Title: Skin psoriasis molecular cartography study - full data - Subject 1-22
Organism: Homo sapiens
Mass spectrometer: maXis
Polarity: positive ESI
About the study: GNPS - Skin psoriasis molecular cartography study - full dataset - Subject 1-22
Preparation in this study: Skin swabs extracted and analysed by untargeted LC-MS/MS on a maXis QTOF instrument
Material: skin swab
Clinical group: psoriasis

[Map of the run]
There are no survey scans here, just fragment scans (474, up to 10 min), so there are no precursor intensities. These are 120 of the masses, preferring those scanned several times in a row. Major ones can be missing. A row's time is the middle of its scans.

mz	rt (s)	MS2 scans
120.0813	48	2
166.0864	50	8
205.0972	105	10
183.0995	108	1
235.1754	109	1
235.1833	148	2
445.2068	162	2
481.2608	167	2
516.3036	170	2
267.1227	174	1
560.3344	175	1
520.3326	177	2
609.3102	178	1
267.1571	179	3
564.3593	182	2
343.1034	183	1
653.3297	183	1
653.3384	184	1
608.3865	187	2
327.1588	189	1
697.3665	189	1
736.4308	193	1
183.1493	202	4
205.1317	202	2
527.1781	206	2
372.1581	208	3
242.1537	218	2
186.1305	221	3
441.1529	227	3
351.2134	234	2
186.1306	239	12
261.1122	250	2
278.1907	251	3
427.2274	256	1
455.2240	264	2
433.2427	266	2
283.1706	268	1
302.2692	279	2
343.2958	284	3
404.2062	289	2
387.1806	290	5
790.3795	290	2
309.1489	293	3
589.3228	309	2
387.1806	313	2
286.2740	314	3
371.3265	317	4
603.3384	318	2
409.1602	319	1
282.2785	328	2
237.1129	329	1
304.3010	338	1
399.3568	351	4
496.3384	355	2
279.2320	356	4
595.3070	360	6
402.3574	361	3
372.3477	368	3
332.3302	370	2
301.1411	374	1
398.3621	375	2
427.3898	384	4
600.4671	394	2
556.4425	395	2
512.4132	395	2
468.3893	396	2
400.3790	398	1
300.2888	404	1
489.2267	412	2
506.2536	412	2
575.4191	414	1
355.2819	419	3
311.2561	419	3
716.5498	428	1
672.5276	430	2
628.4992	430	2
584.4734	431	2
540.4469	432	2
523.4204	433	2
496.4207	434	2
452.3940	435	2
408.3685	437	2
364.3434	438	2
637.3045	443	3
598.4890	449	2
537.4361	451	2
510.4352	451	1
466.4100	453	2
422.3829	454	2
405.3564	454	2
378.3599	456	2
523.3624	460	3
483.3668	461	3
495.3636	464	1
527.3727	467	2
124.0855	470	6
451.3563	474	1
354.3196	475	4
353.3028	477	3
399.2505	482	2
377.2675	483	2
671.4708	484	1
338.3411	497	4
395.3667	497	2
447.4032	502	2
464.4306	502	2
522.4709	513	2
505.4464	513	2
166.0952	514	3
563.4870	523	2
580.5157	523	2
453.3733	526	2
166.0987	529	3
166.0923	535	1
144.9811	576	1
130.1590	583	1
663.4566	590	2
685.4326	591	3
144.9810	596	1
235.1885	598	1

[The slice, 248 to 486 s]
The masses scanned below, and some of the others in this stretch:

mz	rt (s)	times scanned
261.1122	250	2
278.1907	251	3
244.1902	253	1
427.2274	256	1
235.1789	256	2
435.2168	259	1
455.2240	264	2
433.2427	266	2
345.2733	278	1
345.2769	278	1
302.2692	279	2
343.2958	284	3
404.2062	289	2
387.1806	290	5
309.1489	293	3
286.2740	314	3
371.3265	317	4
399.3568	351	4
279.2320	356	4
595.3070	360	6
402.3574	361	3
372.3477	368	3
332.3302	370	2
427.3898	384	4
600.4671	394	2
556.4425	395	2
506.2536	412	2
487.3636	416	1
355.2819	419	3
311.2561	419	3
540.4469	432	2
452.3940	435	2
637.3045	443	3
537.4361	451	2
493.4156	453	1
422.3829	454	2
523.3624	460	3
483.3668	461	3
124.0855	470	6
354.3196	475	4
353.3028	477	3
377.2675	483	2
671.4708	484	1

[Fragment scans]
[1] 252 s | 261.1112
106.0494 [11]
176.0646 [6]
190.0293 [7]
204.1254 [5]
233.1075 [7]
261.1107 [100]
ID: Best ion formula, uncertain: C15H17O4+. This scan alone may not settle the call.

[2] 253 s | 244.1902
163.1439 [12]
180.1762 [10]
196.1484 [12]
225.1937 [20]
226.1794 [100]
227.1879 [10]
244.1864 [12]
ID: Likely formula C13H25NO3 ([M+H]+, ion C13H26NO3+). This scan alone may not settle the call.
Annotated peaks:
226.1794 = C13H24NO2+

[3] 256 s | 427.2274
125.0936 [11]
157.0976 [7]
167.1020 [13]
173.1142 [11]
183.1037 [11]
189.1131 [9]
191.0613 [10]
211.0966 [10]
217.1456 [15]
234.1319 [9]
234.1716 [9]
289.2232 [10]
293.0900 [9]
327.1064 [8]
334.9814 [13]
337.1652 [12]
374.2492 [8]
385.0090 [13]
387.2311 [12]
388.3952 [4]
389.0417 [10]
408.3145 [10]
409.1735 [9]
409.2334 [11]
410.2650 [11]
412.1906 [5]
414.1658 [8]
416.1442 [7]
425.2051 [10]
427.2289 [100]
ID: Best ion formula, uncertain: C21H34F2NaO5+. Another ion of the same compound would help confirm this.

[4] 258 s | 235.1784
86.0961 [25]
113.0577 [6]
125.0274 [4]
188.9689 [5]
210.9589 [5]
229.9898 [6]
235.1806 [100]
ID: Best ion formula, uncertain: C14H23N2O+. This scan alone may not settle the call.
Annotated peaks:
235.1806 = precursor
86.0961 = C5H12N+

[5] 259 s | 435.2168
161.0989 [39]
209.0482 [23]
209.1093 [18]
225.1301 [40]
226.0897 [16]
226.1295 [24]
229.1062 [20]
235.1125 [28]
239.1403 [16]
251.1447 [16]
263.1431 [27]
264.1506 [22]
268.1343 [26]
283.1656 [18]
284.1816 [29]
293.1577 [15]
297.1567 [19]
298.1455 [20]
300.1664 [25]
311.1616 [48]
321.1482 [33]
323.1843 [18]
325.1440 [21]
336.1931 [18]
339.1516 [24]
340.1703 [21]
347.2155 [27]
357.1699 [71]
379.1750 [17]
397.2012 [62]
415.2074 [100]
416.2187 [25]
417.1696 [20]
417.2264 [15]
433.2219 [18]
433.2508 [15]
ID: Composition C24H32FO6+; not identified further.

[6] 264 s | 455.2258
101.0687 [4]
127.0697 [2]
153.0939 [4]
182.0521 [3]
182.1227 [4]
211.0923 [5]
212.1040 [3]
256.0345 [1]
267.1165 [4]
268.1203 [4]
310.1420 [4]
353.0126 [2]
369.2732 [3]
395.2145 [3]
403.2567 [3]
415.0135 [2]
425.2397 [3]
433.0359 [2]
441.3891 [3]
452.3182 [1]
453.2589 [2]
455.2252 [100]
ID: Best ion formula, uncertain: C21H36NaO9+. Another ion of the same compound would help confirm this.

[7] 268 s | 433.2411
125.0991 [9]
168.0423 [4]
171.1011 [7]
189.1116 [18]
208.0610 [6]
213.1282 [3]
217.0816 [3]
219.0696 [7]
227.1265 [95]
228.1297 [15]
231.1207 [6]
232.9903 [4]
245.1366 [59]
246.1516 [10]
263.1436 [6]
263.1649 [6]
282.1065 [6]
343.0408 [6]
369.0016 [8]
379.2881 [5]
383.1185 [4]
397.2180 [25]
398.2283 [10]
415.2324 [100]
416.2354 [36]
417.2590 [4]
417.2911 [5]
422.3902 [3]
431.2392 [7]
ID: Best ion formula, uncertain: C21H37O9+.
Annotated peaks:
415.2324 = C21H35O8+
245.1366 = C12H21O5+
231.1207 = C11H19O5+
227.1265 = C12H19O4+
189.1116 = C9H17O4+
171.1011 = C9H15O3+

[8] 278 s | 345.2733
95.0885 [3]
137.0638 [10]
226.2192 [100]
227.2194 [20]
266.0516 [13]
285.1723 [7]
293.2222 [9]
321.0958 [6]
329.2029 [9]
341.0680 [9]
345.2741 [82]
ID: Best ion formula, uncertain: C18H37N2O4+. This scan alone may not settle the call. Much of the strong signal is not assigned to this ion.

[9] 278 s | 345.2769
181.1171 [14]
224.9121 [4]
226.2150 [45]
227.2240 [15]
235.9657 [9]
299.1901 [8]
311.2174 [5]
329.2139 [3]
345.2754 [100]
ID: Tentatively CCCCCCCCCCCC(=O)NCCN(CCO)CC(=O)O or a related isomer (C18H36N2O4, [M+H]+). This scan alone may not settle the call.
Annotated peaks:
345.2754 = precursor
226.2150 = C14H28NO+
181.1171 = C6H17N2O4+

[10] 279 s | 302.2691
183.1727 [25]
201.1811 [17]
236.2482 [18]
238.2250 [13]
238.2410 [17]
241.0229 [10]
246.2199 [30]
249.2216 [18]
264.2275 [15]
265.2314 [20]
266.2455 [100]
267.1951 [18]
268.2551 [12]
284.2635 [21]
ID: Best ion formula, uncertain: C17H36NO3+.

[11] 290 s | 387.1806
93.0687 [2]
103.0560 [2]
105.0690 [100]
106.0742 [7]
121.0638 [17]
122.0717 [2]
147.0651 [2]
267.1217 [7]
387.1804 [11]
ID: [M+H]+ of C22H26O6; best candidate, uncertain: Cc1ccc(C2OC3COC(c4ccc(C)cc4)OC3C(C(O)CO)O2)cc1.
Annotated peaks:
387.1804 = precursor
267.1217 = C14H19O5+
121.0638 = C8H9O+
105.0690 = C8H9+
Ranked candidates for C22H26O6 [M+H]+:
Cc1ccc(C2OC3COC(c4ccc(C)cc4)OC3C(C(O)CO)O2)cc1 (51%)
Cc1ccc(C2OCC(C3OC(c4ccc(C)cc4)OC3C(O)CO)O2)cc1 (5%)
Cc1ccc(C2OCC(C(O)C(O)C3COC(c4ccc(C)cc4)O3)O2)cc1 (4%)
not listed (40%)

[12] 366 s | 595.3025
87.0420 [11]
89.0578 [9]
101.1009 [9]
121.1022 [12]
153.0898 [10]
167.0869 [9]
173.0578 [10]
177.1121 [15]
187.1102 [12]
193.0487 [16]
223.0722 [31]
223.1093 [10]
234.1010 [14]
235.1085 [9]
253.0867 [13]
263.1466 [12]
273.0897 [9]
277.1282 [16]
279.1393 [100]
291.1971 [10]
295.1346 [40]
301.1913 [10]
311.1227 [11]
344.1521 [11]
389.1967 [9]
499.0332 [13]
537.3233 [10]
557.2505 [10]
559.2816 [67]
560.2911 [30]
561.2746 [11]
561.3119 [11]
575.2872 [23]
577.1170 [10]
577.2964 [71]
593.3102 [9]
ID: Best ion formula, uncertain: C38H43O6+. This scan alone may not settle the call.
Annotated peaks:
577.2964 = C38H41O5+
560.2911 = C38H40O4+•
559.2816 = C38H39O4+
389.1967 = C22H29O6+
295.1346 = C19H19O3+
291.1971 = C18H27O3+
279.1393 = C19H19O2+
273.0897 = C19H13O2+
263.1466 = C12H23O6+
253.0867 = C16H13O3+
193.0487 = C10H9O4+
187.1102 = C13H15O+
153.0898 = C9H13O2+
121.1022 = C9H13+

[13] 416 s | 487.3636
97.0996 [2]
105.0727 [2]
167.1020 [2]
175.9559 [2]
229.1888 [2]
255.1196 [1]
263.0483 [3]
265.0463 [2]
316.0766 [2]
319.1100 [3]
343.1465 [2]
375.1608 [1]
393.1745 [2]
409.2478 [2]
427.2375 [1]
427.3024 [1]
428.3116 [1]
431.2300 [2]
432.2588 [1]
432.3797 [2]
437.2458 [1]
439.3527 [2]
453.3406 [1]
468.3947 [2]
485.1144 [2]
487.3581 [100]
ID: Best ion formula, uncertain: C25H52NaO7+. Another ion of the same compound would help confirm this.

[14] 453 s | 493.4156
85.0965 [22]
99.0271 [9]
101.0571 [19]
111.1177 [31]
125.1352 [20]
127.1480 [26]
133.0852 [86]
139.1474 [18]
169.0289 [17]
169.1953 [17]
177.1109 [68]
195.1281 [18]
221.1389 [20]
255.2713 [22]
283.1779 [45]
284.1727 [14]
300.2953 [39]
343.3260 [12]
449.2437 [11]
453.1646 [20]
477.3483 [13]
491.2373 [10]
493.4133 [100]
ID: Low-mass fragments fit 169.1953 C12H25+, 139.1474 C10H19+, 127.1480 C9H19+, 111.1177 C8H15+.

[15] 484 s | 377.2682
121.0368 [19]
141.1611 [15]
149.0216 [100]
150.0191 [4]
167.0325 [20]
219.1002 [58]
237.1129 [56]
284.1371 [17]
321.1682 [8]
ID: Best ion formula, uncertain: C23H37O4+. This scan alone may not settle the call. Much of the strong signal is not assigned to this ion.

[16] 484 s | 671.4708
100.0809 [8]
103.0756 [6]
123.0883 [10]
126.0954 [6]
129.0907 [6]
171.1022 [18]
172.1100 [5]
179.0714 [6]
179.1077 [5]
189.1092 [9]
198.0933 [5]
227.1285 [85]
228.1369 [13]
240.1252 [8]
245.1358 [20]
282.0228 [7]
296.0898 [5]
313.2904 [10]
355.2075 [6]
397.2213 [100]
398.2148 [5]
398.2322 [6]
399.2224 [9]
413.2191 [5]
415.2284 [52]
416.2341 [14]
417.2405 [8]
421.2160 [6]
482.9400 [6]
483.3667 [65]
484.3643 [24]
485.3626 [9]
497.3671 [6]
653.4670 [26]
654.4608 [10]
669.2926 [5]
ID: Best ion formula, uncertain: C37H67O10+.
Annotated peaks:
497.3671 = C25H53O9+
483.3667 = C28H51O6+
413.2191 = C21H33O8+
399.2224 = C17H35O10+
397.2213 = C21H33O7+
355.2075 = C26H27O+
313.2904 = C23H37+
227.1285 = C12H19O4+
179.1077 = C11H15O2+
179.0714 = C10H11O3+
171.1022 = C9H15O3+
129.0907 = C7H13O2+
103.0756 = C5H11O2+

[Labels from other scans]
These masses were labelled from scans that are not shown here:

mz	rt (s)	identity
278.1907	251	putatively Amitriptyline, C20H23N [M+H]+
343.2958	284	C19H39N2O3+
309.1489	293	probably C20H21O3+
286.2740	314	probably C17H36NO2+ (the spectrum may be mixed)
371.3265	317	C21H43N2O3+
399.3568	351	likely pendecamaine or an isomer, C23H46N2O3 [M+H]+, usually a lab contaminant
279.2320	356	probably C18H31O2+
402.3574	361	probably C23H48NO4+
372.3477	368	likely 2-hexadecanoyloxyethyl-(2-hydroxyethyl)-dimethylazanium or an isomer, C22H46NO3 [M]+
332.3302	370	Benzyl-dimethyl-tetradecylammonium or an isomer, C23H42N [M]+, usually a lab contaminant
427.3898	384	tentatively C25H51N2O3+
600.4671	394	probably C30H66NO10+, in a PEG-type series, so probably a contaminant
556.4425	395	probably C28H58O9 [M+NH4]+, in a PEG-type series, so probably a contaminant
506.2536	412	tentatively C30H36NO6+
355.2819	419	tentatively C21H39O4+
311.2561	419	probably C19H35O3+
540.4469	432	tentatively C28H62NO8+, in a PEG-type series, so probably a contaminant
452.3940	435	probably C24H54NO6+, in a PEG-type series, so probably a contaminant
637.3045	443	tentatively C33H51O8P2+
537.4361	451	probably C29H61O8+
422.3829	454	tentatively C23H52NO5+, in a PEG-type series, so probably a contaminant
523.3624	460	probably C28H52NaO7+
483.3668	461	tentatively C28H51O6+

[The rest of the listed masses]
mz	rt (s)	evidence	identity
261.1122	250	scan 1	tentatively C15H17O4+
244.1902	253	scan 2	probably C13H25NO3 [M+H]+
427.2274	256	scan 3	tentatively C21H34F2NaO5+
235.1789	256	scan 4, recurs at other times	tentatively C14H23N2O+ (perhaps background, or a peak's tail)
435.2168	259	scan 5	probably C24H32FO6+
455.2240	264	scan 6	tentatively C21H36NaO9+
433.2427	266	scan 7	tentatively C21H37O9+
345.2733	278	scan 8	tentatively C18H37N2O4+ (the spectrum may be mixed)
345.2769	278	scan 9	tentatively CCCCCCCCCCCC(=O)NCCN(CCO)CC(=O)O or an isomer, C18H36N2O4 [M+H]+, usually a lab contaminant
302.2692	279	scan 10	tentatively C17H36NO3+
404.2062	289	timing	probably [M+NH4]+ of the molecule that gives 387.1806 (C22H26O6)
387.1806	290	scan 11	tentatively Cc1ccc(C2OC3COC(c4ccc(C)cc4)OC3C(C(O)CO)O2)cc1, C22H26O6 [M+H]+
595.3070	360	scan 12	tentatively C38H43O6+
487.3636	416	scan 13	tentatively C25H52NaO7+
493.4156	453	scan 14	unlabelled
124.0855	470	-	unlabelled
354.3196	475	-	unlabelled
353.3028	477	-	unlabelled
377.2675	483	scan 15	tentatively C23H37O4+ (the spectrum may be mixed)
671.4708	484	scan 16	tentatively C37H67O10+

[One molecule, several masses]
- At 290 s, 2 masses probably come from one molecule, tentatively Cc1ccc(C2OC3COC(c4ccc(C)cc4)OC3C(C(O)CO)O2)cc1 (C22H26O6): 387.1806 [M+H]+ and 404.2062 [M+NH4]+.